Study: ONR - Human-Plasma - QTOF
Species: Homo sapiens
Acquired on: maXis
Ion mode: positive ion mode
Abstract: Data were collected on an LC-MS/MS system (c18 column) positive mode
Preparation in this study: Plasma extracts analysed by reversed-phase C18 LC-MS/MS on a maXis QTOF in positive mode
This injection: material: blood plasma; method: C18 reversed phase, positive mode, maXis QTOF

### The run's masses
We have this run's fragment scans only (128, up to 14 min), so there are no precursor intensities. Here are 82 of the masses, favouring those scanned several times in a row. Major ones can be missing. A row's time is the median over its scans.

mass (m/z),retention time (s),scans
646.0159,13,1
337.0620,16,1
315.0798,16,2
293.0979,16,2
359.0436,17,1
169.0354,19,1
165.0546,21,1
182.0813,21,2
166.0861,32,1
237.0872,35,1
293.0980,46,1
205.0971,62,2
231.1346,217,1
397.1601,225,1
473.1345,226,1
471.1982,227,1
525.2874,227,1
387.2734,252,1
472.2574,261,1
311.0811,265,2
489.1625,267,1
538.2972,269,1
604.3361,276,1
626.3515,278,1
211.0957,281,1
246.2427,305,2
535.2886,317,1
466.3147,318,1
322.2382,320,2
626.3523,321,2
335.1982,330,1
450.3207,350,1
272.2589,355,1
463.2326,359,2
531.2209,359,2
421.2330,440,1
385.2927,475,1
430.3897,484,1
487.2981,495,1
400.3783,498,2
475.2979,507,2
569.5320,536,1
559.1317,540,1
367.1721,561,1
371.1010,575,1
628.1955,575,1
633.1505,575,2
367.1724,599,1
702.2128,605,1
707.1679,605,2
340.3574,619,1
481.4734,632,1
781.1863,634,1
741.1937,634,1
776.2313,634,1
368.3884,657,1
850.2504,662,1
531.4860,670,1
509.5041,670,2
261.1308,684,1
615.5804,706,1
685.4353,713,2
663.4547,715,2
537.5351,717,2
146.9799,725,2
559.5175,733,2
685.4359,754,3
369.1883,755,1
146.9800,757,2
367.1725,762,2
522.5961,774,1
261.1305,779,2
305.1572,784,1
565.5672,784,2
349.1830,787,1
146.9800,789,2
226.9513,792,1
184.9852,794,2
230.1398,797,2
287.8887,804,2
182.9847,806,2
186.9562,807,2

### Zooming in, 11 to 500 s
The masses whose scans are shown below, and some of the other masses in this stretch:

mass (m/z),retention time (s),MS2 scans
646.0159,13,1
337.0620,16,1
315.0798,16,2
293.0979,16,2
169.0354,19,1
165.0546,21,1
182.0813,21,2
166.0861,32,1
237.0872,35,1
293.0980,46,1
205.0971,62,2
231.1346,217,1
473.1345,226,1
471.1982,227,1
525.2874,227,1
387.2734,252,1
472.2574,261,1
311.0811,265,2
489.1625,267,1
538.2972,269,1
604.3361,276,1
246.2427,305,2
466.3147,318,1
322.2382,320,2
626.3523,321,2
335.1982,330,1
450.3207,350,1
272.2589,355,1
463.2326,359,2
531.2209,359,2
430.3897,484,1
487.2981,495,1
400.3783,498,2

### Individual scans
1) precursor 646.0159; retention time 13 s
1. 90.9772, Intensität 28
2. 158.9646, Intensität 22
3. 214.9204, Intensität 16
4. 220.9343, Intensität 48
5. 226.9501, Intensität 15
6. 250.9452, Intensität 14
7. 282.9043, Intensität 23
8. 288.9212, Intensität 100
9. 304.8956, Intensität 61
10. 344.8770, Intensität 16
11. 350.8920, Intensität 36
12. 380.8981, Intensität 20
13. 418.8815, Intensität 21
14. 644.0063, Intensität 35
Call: Reads as inorganic or metal-containing ion.

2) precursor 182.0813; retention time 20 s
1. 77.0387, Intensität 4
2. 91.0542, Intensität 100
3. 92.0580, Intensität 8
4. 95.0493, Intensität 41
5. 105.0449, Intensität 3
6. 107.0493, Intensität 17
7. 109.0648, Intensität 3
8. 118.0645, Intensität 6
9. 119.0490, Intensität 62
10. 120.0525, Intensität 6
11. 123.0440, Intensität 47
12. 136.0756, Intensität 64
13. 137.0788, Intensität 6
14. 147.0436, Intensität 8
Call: Tyrosine, C9H11NO3, [M+H]+, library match (level 2). SMILES NC(Cc1ccc(O)cc1)C(=O)O Regioisomers cannot be ruled out by MS2. Compound class: Carboxylic acids and derivatives.
Assigned peaks:
147.0436: C9H7O2+
136.0756: C8H10NO+ tyrosine immonium
123.0440: C7H7O2+
119.0490: C8H7O+
118.0645: C8H8N+
109.0648: C7H9O+ (*Cc1ccc(O)cc1)
107.0493: C7H7O+ hydroxybenzyl
95.0493: C6H7O+ (*c1ccc(O)cc1)
91.0542: C7H7+ benzyl/tropylium
77.0387: C6H5+ phenyl

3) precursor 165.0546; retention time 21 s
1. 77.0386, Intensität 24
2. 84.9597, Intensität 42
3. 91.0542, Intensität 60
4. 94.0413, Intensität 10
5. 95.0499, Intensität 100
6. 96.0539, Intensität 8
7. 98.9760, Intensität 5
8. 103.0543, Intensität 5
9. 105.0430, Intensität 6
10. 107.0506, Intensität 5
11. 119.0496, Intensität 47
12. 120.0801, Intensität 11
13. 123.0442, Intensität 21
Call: Comes out with scan 2, and together they fit one molecule, C9H11NO3, as [M+H]+ there and [M+H-NH3]+ here. Going by this scan only: Precursor loses C2H2O to 123.0442, CH2O2 to 119.0496, C2H2O3 to 91.0542. Fragments with one fitting formula: 123.0442 C7H7O2+, 91.0542 C7H7+, 77.0386 C6H5+. Possible markers: 91.0542 (benzyl or tropylium).

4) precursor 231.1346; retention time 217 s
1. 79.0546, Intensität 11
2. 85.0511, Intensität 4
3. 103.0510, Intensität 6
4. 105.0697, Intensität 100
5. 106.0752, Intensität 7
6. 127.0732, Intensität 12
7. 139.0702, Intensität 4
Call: C11H15N6+; most likely C11H14N6 as [M+H]+. No structure assigned. Class: Benzene and substituted derivatives.
Possible structures for C11H14N6 [M+H]+ (probability):
2-N-[(2-methylphenyl)methyl]-1,3,5-triazine-2,4,6-triamine, Cc1ccccc1CNc1nc(N)nc(N)n1: 50%
2-N-[(4-methylphenyl)methyl]-1,3,5-triazine-2,4,6-triamine, Cc1ccc(CNc2nc(N)nc(N)n2)cc1: 4%
other: 46%
Assigned peaks:
79.0546: C6H7+

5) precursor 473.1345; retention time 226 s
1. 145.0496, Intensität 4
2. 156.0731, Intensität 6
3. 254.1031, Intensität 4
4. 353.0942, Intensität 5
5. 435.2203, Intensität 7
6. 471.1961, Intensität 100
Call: The ion is C18H25N4O9S+. This scan alone may not settle the call. Much of the strong signal is not assigned to this ion.

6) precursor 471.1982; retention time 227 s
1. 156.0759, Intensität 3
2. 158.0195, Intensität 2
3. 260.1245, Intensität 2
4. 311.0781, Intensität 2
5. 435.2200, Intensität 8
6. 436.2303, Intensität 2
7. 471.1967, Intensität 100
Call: Precursor loses HCl to 435.2200. Fragments with one fitting formula: 156.0759 C6H10N3O2+.

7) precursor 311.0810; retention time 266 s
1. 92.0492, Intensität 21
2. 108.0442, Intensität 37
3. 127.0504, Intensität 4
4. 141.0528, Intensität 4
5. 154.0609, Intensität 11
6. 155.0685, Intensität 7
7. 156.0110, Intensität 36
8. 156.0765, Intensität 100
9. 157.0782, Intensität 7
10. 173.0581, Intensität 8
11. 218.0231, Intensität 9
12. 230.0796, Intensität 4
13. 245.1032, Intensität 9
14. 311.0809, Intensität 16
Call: Likely Sulfadimethoxine, COc1cc(NS(=O)(=O)c2ccc(N)cc2)nc(OC)n1 (C12H14N4O4S, [M+H]+). Class: Benzene and substituted derivatives.
Possible structures for C12H14N4O4S [M+H]+ (probability):
Sulfadimethoxine, COc1cc(NS(=O)(=O)c2ccc(N)cc2)nc(OC)n1: 79%
sulphamoprine, COc1cc(OC)nc(NS(=O)(=O)c2ccc(N)cc2)n1: 9%
Sulfadoxine, COc1ncnc(NS(=O)(=O)c2ccc(N)cc2)c1OC: 5%
other: 7%
Assigned peaks:
311.0809: precursor
245.1032: C12H13N4O2+
218.0231: C6H8N3O4S+ (*S(=O)(=O)Nc1cc(OC)nc(OC)n1)
156.0765: C6H10N3O2+ (*Nc1cc(OC)nc(OC)n1)
156.0110: C6H6NO2S+ (*S(=O)(=O)c1ccc(N)cc1)
154.0609: C6H8N3O2+ (*Nc1cc(OC)nc(OC)n1)
108.0442: C6H6NO+
92.0492: C6H6N+ (*c1ccc(N)cc1)

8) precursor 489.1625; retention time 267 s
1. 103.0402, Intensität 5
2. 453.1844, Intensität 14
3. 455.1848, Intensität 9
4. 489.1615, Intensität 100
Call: Tentative composition C24H31ClNaO7+. This scan alone may not settle the call.

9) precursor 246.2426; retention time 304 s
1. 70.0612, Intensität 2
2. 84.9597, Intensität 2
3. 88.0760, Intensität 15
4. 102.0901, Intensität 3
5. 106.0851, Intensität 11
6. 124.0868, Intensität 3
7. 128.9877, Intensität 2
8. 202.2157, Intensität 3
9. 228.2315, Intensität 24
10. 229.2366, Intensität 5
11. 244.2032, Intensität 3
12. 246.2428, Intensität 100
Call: The ion is C14H32NO2+. This scan alone may not settle the call.
Possible structures (probability):
2-[decyl(2-hydroxyethyl)amino]ethanol, CCCCCCCCCCN(CCO)CCO as [M+H]+: 39%
Myristic acid, CCCCCCCCCCCCCC(=O)O as [M+NH4]+: 11%
other: 50%
Assigned peaks:
246.2428: precursor
228.2315: C14H30NO+
202.2157: C12H28NO+
88.0760: C4H10NO+

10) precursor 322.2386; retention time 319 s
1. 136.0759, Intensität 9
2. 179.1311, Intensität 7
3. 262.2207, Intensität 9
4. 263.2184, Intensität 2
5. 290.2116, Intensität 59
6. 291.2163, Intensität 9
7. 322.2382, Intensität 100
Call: C19H32NO3+; most likely C19H31NO3 as [M+H]+. No structure assigned. This scan alone may not settle the call.
Possible structures for C19H31NO3 [M+H]+ (probability):
Penicolinate D, COC(=O)c1ccc(CCCCCCCCCCC(C)O)cn1: 9%
CCCCCCCCC1CCC(O)c2[nH]c(C)c(OC)c(=O)c21: 3%
other: 88%
Assigned peaks:
322.2382: precursor
290.2116: C18H28NO2+
179.1311: C11H17NO+•
136.0759: C8H10NO+

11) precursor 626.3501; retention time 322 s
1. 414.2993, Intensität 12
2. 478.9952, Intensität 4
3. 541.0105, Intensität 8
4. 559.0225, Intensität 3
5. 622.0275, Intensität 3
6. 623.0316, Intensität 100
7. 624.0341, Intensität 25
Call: The ion is C32H52NO11+. This scan alone may not settle the call. Much of the strong signal is not assigned to this ion.

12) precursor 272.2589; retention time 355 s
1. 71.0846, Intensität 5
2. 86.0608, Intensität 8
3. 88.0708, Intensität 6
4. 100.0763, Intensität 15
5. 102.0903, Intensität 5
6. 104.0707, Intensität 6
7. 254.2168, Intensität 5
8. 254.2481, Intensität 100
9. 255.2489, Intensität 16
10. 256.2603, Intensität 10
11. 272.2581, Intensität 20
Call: C16H34NO2+; most likely C16H33NO2 as [M+H]+. No structure assigned. This scan alone may not settle the call.
Possible structures for C16H33NO2 [M+H]+ (probability):
2-(Dodecyldimethylammonio)acetate, CCCCCCCCCCCC[N+](C)(C)CC(=O)[O-]: 36%
4-dodecyl-4-oxidomorpholin-4-ium, CCCCCCCCCCCC[N+]1([O-])CCOCC1: 5%
other: 59%
Assigned peaks:
272.2581: precursor
254.2481: C16H32NO+
104.0707: C4H10NO2+
102.0903: C5H12NO+
100.0763: C5H10NO+
86.0608: C4H8NO+
71.0846: C5H11+

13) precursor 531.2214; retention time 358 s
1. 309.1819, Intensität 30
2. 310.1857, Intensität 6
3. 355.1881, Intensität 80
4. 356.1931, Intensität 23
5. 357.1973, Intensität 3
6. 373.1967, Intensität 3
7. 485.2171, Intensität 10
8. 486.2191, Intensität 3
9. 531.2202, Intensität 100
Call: C26H36NaO10+; most likely C26H36O10 as [M+Na]+. No structure assigned.
Assigned peaks:
531.2202: precursor
355.1881: C20H28NaO4+
309.1819: C19H26NaO2+

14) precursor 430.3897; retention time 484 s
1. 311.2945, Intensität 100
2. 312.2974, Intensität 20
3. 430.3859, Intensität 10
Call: Tentatively bis(2-hydroxyethyl)-methyl-(2-octadecanoyloxyethyl)azanium, CCCCCCCCCCCCCCCCCC(=O)OCC[N+](C)(CCO)CCO or a related isomer (C25H52NO4, [M]+).
Assigned peaks:
430.3859: precursor
311.2945: C20H39O2+

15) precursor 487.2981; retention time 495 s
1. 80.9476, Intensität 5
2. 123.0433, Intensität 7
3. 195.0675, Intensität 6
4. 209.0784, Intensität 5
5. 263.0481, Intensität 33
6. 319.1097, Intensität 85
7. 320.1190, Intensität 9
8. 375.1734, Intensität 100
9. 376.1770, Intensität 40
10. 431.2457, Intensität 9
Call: Tentative composition C29H44O4P+. This scan alone may not settle the call.

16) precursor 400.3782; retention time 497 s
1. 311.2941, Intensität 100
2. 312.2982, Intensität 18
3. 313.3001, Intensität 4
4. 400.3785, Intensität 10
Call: Tentatively 2-hydroxyethyl-dimethyl-(2-octadecanoyloxyethyl)azanium, CCCCCCCCCCCCCCCCCC(=O)OCC[N+](C)(C)CCO or a related isomer (C24H50NO3, [M]+).
Assigned peaks:
400.3785: precursor
311.2941: C20H39O2+

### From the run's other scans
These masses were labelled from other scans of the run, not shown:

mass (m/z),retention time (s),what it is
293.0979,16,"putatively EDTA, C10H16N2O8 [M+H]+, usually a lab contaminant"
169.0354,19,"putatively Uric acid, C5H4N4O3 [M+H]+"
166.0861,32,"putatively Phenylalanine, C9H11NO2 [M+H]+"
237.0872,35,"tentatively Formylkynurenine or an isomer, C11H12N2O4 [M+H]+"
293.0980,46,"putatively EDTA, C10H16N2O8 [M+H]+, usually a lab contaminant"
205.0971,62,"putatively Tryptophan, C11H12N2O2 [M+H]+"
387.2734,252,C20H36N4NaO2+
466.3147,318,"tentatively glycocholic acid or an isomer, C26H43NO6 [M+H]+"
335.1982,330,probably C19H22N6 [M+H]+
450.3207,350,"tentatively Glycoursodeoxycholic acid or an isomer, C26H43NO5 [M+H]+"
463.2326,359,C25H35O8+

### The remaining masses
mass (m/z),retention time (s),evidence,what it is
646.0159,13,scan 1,probably an inorganic or metal-containing ion
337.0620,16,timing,"probably [M+2Na-H]+ of the molecule that gives 293.0979 (putatively EDTA), usually a lab contaminant"
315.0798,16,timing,"probably [M+Na]+ of the molecule that gives 293.0979 (putatively EDTA), usually a lab contaminant"
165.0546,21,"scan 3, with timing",probably [M+H-NH3]+ of the molecule that gives 182.0813 (putatively Tyrosine)
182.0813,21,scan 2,"putatively Tyrosine, C9H11NO3 [M+H]+"
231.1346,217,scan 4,probably C11H14N6 [M+H]+
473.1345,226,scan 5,probably C18H25N4O9S+ (the spectrum may be mixed)
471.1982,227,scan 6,unlabelled
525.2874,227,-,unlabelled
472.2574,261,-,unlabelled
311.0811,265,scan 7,"likely Sulfadimethoxine, C12H14N4O4S [M+H]+, often an added standard"
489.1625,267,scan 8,tentatively C24H31ClNaO7+
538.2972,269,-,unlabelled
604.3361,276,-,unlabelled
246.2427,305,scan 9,probably C14H32NO2+
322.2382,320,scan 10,probably C19H31NO3 [M+H]+
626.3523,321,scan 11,probably C32H52NO11+ (the spectrum may be mixed)
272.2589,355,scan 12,probably C16H33NO2 [M+H]+
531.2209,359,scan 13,probably C26H36O10 [M+Na]+
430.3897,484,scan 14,"tentatively bis(2-hydroxyethyl)-methyl-(2-octadecanoyloxyethyl)azanium or an isomer, C25H52NO4 [M]+, usually a lab contaminant"
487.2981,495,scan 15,tentatively C29H44O4P+
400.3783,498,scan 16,"tentatively 2-hydroxyethyl-dimethyl-(2-octadecanoyloxyethyl)azanium or an isomer, C24H50NO3 [M]+, usually a lab contaminant"

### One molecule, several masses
- At 16 s, 3 masses probably come from one molecule, putatively EDTA (C10H16N2O8), usually a lab contaminant: 293.0979 [M+H]+, 315.0798 [M+Na]+ and 337.0620 [M+2Na-H]+.
- At 21 s, 2 masses probably come from one molecule, putatively Tyrosine (C9H11NO3): 182.0813 [M+H]+ and 165.0546 [M+H-NH3]+.